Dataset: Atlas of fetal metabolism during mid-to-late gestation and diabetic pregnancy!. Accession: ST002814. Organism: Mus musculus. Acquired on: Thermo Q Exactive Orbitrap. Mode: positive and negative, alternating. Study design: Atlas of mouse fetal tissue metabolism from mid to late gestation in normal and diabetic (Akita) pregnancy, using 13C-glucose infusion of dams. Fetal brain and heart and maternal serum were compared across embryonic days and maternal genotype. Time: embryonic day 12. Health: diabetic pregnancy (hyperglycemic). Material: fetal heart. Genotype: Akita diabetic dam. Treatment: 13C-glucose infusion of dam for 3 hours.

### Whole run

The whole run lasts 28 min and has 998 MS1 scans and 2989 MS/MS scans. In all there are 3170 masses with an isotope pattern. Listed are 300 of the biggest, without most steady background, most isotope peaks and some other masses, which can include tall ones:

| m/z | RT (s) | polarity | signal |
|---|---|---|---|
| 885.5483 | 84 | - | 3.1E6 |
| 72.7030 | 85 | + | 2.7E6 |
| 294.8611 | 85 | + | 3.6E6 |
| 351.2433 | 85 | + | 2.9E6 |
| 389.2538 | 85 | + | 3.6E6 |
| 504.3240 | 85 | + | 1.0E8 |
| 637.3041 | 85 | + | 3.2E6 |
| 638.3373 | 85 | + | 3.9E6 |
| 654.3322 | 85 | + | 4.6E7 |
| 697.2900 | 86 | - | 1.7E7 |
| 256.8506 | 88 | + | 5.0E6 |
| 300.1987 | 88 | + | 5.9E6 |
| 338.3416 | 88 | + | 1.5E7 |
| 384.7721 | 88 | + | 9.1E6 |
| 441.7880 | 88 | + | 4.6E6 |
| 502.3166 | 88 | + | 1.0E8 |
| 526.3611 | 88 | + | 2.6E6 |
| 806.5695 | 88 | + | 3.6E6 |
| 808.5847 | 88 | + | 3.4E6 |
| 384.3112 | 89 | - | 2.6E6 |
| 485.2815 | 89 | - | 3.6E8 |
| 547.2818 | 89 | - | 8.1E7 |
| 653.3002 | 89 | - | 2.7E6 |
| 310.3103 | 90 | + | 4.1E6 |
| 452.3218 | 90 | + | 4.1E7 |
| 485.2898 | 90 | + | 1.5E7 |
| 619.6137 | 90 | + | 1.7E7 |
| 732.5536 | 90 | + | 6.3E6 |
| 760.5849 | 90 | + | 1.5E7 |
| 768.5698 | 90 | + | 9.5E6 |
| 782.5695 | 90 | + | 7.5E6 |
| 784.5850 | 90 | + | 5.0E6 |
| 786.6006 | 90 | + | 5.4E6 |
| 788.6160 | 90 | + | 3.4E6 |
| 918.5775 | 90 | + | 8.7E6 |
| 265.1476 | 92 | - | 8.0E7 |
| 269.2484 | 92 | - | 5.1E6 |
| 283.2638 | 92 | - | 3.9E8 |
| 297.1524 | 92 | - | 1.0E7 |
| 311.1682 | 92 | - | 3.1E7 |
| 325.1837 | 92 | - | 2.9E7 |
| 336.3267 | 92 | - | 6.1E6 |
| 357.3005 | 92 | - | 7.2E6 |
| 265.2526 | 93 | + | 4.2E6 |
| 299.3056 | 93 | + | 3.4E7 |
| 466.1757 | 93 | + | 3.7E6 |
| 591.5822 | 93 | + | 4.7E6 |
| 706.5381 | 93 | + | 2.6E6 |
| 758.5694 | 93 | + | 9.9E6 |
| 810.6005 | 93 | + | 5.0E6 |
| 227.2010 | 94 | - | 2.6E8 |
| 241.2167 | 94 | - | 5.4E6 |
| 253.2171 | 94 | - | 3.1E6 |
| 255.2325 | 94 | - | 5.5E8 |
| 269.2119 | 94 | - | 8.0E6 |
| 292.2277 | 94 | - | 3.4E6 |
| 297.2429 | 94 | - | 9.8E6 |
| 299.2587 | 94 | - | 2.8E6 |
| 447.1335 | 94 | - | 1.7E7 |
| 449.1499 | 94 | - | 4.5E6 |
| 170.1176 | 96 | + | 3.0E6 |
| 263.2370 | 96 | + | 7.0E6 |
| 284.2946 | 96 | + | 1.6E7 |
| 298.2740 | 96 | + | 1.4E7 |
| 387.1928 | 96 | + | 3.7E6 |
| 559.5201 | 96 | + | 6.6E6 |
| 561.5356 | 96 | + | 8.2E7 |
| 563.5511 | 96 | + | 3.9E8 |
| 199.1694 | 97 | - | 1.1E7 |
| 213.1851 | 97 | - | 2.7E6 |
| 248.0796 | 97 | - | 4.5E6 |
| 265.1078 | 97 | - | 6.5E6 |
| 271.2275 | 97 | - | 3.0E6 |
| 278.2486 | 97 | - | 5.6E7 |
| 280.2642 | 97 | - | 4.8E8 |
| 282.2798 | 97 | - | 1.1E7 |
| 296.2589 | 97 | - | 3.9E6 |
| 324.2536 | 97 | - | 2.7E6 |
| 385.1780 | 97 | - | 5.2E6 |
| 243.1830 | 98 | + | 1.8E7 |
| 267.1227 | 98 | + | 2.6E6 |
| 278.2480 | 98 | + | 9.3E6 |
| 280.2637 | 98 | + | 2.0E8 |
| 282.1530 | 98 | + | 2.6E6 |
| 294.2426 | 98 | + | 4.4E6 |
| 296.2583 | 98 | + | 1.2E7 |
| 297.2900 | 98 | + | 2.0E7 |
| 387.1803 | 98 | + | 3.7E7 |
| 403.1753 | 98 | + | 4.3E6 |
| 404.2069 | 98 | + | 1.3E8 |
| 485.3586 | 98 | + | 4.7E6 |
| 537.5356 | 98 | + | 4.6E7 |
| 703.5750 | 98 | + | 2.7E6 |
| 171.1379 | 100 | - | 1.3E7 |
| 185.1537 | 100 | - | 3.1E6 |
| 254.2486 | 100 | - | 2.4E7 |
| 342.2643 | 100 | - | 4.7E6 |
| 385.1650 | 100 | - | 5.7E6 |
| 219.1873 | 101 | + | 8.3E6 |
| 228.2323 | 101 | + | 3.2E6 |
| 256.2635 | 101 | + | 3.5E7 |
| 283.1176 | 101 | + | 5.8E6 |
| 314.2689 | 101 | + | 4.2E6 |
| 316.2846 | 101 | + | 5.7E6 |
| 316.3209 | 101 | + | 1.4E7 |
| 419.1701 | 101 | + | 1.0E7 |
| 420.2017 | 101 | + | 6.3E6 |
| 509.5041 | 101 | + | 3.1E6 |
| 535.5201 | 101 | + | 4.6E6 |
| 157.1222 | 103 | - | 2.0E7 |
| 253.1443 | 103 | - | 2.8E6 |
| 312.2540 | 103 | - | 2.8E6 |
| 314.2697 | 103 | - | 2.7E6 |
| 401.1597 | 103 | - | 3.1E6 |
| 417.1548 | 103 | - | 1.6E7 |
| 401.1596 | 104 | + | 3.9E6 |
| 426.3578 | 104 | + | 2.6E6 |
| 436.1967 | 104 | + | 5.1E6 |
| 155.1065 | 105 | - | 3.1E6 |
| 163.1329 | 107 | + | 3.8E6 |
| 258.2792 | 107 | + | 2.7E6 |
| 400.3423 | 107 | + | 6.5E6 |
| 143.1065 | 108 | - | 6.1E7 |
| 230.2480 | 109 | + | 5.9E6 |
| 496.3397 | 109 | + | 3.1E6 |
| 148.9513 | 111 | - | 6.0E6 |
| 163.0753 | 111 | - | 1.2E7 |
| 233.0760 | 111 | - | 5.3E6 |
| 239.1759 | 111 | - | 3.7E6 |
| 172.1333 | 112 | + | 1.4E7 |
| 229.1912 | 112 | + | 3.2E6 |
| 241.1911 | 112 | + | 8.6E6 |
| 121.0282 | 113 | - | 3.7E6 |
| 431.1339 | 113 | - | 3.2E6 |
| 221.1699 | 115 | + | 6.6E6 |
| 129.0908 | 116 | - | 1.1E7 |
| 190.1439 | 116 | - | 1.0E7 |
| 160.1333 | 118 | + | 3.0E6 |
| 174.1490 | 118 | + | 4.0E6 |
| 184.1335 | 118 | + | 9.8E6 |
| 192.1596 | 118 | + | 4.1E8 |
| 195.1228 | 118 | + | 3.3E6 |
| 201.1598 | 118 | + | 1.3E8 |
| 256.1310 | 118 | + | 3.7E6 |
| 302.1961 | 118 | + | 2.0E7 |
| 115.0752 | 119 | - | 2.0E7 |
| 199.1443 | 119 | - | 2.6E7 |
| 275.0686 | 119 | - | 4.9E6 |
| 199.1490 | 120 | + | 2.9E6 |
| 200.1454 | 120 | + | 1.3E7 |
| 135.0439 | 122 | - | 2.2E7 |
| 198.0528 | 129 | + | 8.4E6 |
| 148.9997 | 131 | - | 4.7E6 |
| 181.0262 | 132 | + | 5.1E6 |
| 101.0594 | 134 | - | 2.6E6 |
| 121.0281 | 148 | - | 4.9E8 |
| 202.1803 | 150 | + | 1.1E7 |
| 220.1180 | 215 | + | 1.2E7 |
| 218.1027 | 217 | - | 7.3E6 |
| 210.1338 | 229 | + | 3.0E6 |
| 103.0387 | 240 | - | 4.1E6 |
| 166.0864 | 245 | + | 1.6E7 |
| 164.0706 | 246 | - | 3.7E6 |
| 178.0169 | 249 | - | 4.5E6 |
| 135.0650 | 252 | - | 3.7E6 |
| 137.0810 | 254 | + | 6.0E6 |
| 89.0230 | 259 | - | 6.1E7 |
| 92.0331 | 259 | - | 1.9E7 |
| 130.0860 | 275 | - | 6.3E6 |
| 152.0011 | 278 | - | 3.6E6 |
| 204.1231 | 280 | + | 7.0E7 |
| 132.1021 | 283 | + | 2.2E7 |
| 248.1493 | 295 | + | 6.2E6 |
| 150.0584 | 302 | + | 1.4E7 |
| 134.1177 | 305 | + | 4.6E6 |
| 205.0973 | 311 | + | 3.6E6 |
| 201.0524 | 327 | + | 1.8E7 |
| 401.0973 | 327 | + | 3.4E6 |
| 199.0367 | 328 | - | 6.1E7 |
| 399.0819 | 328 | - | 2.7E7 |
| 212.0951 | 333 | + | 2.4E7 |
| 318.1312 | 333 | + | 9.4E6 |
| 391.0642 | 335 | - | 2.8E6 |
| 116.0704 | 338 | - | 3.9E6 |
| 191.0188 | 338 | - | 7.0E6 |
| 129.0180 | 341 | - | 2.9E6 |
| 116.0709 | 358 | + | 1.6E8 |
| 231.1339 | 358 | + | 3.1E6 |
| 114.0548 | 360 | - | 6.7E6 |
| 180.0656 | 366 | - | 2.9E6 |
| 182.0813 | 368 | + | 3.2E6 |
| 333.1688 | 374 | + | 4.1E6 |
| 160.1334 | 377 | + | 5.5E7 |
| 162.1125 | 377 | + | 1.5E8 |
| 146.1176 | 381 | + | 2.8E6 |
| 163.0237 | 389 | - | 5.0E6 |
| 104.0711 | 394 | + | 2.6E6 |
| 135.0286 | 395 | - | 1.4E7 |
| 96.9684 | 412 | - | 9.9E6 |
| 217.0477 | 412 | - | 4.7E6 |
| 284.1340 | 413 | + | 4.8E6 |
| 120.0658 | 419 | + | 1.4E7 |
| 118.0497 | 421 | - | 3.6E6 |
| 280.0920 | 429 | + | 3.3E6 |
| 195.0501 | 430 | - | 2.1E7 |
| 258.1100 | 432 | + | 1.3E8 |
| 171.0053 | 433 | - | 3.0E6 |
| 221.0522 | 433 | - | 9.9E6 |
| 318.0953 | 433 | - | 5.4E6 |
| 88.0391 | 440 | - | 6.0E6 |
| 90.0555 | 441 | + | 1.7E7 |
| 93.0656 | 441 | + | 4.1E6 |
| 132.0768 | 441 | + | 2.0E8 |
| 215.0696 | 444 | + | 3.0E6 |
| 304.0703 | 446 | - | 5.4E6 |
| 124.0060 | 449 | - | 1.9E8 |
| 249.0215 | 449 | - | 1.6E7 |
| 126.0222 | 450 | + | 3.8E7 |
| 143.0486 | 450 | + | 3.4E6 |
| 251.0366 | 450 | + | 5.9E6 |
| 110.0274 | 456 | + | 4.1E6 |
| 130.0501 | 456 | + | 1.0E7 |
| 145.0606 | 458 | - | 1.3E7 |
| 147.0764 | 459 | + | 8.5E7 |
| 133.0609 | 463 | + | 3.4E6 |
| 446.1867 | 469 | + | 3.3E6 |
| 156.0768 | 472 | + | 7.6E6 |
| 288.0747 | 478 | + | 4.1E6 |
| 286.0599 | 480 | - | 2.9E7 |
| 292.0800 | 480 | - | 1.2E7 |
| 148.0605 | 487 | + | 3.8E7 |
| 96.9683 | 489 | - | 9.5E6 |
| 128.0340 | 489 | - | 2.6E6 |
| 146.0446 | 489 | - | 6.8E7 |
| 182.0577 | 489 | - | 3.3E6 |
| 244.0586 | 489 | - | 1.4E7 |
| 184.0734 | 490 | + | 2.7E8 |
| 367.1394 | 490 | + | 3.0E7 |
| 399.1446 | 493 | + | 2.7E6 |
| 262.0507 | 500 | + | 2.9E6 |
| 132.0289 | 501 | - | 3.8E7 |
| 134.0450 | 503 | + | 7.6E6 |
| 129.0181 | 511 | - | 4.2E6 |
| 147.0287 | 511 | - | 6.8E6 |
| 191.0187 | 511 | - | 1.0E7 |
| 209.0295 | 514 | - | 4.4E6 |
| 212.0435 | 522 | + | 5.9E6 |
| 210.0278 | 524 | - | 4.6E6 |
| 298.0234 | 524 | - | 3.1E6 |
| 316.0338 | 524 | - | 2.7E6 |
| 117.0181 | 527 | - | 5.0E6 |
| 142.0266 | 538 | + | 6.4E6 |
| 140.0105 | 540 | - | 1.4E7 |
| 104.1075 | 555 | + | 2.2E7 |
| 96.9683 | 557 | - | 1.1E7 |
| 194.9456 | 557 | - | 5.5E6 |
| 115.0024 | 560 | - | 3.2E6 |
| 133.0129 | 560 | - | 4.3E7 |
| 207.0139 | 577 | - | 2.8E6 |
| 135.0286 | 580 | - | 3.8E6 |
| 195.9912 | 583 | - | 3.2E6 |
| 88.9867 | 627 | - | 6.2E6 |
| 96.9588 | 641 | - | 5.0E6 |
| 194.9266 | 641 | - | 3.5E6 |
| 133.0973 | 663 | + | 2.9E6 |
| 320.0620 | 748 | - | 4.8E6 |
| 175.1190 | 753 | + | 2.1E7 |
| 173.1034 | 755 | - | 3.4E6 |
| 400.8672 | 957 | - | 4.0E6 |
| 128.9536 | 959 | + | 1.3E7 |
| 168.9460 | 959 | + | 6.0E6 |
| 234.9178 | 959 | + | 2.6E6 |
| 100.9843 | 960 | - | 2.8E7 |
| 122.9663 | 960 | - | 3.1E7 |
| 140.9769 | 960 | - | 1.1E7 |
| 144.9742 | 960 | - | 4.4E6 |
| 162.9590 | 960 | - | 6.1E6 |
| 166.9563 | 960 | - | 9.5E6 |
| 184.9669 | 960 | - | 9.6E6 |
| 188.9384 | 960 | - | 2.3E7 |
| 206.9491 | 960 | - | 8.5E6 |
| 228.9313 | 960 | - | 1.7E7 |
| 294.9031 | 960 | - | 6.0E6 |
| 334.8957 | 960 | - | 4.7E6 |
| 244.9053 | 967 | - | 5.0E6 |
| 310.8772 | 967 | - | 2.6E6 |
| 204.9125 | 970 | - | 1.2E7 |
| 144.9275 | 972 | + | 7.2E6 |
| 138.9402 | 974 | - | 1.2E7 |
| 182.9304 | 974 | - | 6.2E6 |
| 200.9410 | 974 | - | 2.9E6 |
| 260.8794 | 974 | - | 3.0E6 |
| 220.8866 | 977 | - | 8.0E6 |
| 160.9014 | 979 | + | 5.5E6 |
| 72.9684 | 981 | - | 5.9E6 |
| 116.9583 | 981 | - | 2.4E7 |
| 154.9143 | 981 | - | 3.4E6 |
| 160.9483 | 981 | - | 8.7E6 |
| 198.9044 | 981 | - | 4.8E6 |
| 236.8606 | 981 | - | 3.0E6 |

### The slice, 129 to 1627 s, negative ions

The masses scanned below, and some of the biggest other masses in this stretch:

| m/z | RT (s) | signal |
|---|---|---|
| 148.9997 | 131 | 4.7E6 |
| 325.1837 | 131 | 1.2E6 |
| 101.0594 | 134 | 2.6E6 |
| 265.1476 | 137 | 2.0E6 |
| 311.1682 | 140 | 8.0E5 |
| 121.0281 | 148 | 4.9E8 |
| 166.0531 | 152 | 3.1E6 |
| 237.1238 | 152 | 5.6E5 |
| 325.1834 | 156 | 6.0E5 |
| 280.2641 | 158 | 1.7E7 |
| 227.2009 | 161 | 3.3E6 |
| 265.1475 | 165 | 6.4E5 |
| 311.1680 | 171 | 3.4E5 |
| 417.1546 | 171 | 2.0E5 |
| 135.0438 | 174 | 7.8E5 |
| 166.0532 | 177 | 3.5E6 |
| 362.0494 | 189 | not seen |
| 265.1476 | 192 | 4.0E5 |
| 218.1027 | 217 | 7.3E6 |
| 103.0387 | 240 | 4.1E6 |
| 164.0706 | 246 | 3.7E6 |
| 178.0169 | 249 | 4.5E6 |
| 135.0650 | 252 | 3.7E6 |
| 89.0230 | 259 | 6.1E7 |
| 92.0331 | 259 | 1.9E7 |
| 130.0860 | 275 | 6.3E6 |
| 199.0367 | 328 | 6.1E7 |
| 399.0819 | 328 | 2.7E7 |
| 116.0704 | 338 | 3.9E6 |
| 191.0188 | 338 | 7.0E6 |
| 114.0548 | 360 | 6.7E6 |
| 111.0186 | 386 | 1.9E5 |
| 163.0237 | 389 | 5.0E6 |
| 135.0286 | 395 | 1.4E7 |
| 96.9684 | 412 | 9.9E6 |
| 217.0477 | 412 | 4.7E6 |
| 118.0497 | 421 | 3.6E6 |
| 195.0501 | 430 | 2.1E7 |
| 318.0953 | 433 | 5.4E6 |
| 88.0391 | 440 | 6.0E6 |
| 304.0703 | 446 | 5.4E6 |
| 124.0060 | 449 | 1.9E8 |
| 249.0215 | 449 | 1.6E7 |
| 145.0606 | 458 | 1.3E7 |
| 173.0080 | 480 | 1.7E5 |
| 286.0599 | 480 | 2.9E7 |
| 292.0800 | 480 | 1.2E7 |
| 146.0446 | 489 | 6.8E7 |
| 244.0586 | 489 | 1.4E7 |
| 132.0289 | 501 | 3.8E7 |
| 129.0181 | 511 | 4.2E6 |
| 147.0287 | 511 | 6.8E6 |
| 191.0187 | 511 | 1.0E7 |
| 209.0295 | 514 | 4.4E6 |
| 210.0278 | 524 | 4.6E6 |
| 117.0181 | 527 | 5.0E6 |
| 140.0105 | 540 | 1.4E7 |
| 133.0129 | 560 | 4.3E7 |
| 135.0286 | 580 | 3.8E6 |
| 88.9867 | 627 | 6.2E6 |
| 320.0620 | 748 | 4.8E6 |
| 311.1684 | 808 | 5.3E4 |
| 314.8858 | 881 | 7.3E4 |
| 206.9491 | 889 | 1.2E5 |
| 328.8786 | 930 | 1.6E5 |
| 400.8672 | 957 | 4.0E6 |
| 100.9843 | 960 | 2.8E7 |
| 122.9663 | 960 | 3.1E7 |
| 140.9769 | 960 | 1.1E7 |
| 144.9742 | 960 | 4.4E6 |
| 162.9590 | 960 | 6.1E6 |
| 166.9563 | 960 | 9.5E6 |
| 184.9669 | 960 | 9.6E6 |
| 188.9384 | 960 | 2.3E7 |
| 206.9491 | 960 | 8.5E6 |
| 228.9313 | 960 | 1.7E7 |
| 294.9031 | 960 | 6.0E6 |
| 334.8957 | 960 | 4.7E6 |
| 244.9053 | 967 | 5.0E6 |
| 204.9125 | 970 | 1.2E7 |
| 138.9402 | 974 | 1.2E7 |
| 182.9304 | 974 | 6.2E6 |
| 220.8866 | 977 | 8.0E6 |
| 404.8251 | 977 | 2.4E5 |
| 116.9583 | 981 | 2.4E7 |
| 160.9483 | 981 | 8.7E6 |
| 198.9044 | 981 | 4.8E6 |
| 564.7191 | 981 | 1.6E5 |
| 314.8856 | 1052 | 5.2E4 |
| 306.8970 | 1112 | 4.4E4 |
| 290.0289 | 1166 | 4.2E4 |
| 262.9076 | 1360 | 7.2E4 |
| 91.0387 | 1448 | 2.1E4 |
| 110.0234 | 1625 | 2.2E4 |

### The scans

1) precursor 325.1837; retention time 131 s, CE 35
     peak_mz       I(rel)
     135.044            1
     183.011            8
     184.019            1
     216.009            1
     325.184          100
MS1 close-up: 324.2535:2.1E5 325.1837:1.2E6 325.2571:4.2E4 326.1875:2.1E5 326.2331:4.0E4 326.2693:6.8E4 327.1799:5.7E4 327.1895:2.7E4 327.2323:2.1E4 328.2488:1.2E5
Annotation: Ion formula C18H29O3S-; adduct and structure open. A better scan would help confirm this.

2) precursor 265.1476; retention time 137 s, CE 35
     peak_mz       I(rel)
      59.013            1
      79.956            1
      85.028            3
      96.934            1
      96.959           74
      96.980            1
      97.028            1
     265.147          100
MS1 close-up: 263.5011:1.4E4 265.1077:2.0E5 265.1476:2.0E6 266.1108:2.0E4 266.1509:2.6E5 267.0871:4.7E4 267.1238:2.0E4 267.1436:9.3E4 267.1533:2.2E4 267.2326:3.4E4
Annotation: Best ion formula, uncertain: C12H25O4S-. The call may need more than this one scan.

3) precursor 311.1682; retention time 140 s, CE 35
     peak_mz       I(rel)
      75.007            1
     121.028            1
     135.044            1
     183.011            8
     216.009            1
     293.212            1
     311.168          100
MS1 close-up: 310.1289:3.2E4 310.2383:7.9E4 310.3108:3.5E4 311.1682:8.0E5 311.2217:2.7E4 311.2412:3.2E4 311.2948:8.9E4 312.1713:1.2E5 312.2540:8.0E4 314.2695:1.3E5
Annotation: Ion formula C17H27O3S-; adduct and structure open. A better scan would help confirm this.

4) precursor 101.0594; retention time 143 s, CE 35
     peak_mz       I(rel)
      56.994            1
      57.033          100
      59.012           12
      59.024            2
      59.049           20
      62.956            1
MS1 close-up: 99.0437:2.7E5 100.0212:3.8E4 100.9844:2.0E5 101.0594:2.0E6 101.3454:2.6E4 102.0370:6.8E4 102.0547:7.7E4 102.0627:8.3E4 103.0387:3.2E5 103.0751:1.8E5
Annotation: Mass differences fit C2H2O to 59.049, C3H6 to 59.012.

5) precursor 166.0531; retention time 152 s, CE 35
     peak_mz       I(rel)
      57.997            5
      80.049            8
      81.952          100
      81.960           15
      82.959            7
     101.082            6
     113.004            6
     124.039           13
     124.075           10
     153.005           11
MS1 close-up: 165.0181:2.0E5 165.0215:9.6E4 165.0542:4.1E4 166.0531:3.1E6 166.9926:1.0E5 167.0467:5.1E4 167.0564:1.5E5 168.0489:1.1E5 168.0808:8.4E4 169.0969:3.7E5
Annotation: Reads as inorganic or metal-containing ion.

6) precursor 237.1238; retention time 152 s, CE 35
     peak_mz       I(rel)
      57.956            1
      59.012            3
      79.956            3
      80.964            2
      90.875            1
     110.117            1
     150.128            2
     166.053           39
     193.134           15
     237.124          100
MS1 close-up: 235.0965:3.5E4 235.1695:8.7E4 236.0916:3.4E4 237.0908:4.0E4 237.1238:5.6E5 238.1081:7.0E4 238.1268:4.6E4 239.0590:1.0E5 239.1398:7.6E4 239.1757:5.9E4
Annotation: Best ion formula, uncertain: C12H17N2O3-. A better scan would help confirm this.

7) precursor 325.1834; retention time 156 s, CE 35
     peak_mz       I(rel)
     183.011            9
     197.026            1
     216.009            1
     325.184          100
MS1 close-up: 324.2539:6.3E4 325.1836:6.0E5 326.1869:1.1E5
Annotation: Ion formula C18H29O3S-; adduct and structure open. A better scan would help confirm this.

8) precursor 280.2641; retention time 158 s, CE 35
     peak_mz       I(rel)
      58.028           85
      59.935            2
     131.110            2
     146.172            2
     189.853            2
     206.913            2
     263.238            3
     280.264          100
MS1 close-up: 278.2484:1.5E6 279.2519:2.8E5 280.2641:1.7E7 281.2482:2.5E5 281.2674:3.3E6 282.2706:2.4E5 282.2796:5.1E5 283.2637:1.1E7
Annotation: Best ion formula, uncertain: C18H34NO-.

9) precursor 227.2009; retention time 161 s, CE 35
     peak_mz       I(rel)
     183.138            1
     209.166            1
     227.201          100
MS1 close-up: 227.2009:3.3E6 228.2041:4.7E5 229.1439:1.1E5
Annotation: Best ion formula, uncertain: C14H27O2-. A better scan would help confirm this.

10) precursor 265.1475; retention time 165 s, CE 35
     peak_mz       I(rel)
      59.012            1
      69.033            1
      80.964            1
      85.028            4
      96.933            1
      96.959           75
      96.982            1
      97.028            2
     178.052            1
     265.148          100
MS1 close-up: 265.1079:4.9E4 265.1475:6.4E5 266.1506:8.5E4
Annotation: Best ion formula, uncertain: C12H25O4S-. The call may need more than this one scan.

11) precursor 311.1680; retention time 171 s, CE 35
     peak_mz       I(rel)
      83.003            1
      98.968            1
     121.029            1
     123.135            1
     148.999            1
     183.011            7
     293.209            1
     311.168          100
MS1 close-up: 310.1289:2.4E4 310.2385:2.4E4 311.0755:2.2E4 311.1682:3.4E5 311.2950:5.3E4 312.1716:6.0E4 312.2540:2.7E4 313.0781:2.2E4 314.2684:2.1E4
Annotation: Best ion formula, uncertain: C17H27O3S-. A better scan would help confirm this.

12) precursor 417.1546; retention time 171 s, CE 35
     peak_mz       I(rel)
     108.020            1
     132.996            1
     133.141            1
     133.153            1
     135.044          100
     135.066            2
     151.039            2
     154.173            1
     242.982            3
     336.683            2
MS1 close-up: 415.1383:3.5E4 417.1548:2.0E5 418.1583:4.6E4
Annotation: Formula candidates: C16H26N4O7P-, score 0.11.

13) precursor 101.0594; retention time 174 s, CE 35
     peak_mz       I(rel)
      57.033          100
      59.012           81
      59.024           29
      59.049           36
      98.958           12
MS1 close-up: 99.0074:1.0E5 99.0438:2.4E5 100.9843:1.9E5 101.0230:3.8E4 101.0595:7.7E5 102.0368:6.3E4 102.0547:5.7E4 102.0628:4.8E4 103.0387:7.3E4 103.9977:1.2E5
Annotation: Mass differences fit C2H2O to 59.049, C3H6 to 59.012.

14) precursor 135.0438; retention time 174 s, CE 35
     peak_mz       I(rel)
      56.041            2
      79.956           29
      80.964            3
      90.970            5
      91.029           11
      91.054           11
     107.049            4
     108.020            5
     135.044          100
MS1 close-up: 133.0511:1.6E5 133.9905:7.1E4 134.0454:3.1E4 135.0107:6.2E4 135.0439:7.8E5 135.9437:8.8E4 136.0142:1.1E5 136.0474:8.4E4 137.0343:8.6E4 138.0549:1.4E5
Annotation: Mass differences fit CO to 107.049, CO2 to 91.054. Fragments with one fitting formula: 108.020 C4H2N3O-.

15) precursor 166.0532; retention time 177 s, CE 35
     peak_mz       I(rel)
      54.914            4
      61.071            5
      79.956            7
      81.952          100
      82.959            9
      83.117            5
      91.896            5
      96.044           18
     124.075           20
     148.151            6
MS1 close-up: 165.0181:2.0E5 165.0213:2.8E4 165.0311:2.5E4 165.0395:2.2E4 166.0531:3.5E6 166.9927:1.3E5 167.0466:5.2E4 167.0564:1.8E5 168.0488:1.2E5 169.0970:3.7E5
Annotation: Reads as inorganic or metal-containing ion.

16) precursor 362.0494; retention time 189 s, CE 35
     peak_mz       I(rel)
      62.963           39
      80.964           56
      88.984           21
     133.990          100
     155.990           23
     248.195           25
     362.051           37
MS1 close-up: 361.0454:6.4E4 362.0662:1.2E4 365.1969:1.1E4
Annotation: Reads as inorganic or metal-containing ion.

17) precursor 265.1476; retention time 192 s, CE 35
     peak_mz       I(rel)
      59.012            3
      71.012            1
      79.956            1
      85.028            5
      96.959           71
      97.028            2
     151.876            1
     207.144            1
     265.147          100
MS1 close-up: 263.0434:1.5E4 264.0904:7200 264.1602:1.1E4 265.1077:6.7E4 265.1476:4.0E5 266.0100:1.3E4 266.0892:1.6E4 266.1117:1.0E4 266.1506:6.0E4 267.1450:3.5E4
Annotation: Best ion formula, uncertain: C12H25O4S-. The call may need more than this one scan.

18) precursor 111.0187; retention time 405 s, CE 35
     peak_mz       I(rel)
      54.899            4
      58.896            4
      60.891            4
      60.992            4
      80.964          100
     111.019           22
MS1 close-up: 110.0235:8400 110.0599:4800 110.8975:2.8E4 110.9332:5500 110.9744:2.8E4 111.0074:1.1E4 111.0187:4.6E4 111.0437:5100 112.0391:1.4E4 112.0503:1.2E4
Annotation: Reads as inorganic or metal-containing ion. The spectrum may be mixed.

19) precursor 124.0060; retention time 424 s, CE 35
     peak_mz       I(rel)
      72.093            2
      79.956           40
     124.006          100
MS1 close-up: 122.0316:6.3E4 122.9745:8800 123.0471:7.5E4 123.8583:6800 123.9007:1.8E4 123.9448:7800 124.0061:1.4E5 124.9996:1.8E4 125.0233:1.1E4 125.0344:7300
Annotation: Reads as inorganic or metal-containing ion. A better scan would help confirm this.

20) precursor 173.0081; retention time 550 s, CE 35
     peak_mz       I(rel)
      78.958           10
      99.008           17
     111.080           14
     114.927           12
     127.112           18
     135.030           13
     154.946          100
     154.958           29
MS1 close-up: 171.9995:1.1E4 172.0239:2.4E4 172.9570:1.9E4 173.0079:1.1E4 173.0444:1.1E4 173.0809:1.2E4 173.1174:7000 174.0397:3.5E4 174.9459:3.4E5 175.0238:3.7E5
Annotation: Reads as inorganic or metal-containing ion. The spectrum may be mixed.

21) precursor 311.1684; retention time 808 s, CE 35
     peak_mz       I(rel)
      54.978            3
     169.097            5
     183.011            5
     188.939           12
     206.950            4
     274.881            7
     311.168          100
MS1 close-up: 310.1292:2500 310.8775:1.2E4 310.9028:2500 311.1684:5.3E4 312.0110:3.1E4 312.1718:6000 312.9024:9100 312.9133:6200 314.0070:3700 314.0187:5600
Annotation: Ion C17H27O3S-, likely [M-H]- of C17H28O3S; structure open.

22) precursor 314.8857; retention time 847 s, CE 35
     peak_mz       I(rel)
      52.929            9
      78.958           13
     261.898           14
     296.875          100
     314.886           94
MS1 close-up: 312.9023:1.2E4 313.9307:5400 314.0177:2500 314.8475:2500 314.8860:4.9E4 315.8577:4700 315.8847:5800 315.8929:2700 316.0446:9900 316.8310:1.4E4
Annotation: Reads as inorganic or metal-containing ion.

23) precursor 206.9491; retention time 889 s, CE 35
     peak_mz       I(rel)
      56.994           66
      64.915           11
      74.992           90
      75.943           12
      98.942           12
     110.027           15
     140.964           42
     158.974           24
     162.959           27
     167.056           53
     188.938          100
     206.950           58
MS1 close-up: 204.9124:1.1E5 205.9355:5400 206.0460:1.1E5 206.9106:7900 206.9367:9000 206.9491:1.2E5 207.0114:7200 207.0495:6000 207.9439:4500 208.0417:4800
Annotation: Mass differences fit H2O to 188.938, CO2 to 162.959.

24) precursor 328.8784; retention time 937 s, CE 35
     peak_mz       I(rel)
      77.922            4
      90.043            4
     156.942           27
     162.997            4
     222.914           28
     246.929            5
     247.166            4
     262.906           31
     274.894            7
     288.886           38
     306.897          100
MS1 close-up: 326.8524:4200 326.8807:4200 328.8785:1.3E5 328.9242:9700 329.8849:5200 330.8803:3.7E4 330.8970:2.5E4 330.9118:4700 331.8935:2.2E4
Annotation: Reads as inorganic or metal-containing ion.

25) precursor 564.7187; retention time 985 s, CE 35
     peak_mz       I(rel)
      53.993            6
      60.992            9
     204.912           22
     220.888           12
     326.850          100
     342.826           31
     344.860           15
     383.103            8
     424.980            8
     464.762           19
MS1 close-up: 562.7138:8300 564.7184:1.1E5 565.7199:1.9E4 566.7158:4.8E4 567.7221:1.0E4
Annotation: Reads as inorganic or metal-containing ion.

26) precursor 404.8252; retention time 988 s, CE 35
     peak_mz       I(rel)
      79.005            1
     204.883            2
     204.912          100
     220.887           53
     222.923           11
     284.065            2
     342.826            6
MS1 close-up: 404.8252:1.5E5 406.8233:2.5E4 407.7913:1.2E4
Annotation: Reads as inorganic or metal-containing ion.

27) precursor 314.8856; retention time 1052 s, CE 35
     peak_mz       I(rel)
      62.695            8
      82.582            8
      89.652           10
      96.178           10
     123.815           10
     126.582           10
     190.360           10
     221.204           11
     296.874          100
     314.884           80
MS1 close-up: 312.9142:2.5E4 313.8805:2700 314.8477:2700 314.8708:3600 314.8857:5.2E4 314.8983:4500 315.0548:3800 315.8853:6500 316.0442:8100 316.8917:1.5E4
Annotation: Reads as inorganic or metal-containing ion. A better scan would help confirm this.

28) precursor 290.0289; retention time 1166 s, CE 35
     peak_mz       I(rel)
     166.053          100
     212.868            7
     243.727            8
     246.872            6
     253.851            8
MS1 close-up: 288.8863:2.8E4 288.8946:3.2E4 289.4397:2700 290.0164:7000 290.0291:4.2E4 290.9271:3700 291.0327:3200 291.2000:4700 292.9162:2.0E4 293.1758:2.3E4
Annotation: Formula candidates: C13H13BrN3-, score 0.14.

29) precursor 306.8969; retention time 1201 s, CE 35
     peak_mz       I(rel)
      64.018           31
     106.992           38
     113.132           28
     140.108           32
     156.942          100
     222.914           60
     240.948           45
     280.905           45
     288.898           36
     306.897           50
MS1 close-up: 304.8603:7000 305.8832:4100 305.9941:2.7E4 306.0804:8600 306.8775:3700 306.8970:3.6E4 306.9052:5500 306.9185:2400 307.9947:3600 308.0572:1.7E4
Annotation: Reads as inorganic or metal-containing ion.

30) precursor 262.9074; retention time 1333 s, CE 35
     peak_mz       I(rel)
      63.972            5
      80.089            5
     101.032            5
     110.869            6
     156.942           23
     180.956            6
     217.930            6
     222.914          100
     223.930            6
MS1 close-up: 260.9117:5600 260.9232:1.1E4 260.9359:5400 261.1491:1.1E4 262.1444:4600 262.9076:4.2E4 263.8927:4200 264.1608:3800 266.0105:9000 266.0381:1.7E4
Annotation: Reads as inorganic or metal-containing ion.

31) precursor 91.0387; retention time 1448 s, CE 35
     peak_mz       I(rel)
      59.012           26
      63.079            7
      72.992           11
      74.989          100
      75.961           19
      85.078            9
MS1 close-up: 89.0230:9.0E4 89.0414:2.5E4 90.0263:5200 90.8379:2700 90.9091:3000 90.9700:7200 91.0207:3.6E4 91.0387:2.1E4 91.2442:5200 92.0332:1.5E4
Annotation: Not annotated. The spectrum may be mixed.

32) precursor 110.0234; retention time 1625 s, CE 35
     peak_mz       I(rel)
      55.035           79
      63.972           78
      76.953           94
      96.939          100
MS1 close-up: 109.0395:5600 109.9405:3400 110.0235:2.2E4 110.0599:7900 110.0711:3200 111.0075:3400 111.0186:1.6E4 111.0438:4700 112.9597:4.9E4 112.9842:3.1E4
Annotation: Reads as inorganic or metal-containing ion.

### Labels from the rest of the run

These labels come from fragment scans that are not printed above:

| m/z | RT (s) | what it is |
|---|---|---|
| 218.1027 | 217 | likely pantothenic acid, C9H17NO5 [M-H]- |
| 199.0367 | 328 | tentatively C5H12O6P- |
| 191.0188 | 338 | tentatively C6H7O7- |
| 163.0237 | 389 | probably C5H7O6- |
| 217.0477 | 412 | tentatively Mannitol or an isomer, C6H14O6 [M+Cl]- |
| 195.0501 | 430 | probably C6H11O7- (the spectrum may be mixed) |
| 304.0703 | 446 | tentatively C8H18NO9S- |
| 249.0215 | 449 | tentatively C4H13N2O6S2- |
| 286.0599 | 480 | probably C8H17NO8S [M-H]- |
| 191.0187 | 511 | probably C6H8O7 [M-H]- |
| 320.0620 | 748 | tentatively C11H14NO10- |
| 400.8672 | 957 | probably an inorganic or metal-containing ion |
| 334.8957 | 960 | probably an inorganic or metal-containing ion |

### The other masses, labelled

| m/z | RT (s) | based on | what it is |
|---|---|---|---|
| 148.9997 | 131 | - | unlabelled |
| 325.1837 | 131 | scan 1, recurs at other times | probably C18H29O3S- (perhaps background, or a peak's tail) |
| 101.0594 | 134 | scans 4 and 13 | unlabelled |
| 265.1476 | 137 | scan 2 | tentatively C12H25O4S- |
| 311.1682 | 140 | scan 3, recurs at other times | probably C17H27O3S- (perhaps background, or a peak's tail) |
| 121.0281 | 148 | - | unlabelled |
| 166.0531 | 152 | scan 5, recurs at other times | probably an inorganic or metal-containing ion (perhaps background, or a peak's tail) |
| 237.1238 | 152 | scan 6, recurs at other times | tentatively C12H17N2O3- (perhaps background, or a peak's tail) |
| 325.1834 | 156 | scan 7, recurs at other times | probably C18H29O3S- (perhaps background, or a peak's tail) |
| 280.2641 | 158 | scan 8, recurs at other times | tentatively C18H34NO- (perhaps background, or a peak's tail) |
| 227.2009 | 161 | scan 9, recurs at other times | tentatively C14H27O2- (perhaps background, or a peak's tail) |
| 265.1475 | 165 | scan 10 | tentatively C12H25O4S- |
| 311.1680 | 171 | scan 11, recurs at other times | tentatively C17H27O3S- (perhaps background, or a peak's tail) |
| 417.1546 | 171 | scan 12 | unlabelled |
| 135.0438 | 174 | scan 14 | unlabelled |
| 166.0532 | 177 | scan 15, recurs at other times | probably an inorganic or metal-containing ion (perhaps background, or a peak's tail) |
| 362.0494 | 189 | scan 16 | probably an inorganic or metal-containing ion (not in the survey scan, so doubtful) |
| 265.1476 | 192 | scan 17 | tentatively C12H25O4S- |
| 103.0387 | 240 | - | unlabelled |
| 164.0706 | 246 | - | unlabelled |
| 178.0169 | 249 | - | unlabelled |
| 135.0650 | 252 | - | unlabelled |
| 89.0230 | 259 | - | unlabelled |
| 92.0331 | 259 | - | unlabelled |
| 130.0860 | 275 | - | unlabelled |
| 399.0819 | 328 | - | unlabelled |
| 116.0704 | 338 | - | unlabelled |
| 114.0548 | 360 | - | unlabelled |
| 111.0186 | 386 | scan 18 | probably an inorganic or metal-containing ion |
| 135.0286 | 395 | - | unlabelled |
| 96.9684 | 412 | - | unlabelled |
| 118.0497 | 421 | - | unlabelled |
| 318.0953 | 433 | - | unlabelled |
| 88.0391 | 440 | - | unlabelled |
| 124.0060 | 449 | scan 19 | probably an inorganic or metal-containing ion |
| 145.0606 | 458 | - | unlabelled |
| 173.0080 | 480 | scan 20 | probably an inorganic or metal-containing ion |
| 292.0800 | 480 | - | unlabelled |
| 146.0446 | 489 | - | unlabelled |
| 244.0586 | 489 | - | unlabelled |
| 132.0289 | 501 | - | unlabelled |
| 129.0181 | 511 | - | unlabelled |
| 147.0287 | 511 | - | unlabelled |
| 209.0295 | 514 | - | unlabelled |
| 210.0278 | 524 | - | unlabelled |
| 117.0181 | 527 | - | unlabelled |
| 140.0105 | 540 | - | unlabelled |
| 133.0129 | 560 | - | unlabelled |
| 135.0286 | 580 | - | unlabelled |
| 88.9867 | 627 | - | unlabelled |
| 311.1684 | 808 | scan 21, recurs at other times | probably C17H28O3S [M-H]- (perhaps background, or a peak's tail) |
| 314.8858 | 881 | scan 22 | probably an inorganic or metal-containing ion |
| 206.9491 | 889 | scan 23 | unlabelled |
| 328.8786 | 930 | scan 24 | probably an inorganic or metal-containing ion |
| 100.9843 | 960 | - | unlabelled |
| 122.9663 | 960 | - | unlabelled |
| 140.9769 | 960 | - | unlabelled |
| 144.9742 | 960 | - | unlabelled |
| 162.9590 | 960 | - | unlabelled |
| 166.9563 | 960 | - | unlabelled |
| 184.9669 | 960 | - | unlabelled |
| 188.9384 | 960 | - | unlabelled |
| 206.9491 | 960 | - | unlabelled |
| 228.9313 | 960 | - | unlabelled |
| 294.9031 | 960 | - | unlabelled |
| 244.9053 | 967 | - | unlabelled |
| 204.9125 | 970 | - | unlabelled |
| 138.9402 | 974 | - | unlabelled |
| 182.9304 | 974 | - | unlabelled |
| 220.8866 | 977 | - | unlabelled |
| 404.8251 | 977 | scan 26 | probably an inorganic or metal-containing ion |
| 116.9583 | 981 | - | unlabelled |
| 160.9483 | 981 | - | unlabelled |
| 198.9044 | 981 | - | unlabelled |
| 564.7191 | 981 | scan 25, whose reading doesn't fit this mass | unlabelled |
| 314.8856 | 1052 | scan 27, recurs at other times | probably an inorganic or metal-containing ion (perhaps background, or a peak's tail) |
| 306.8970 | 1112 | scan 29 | probably an inorganic or metal-containing ion |
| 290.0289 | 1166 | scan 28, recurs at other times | unlabelled (perhaps background, or a peak's tail) |
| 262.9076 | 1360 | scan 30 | probably an inorganic or metal-containing ion |
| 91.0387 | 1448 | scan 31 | unlabelled |
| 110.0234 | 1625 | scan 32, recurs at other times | probably an inorganic or metal-containing ion (perhaps background, or a peak's tail) |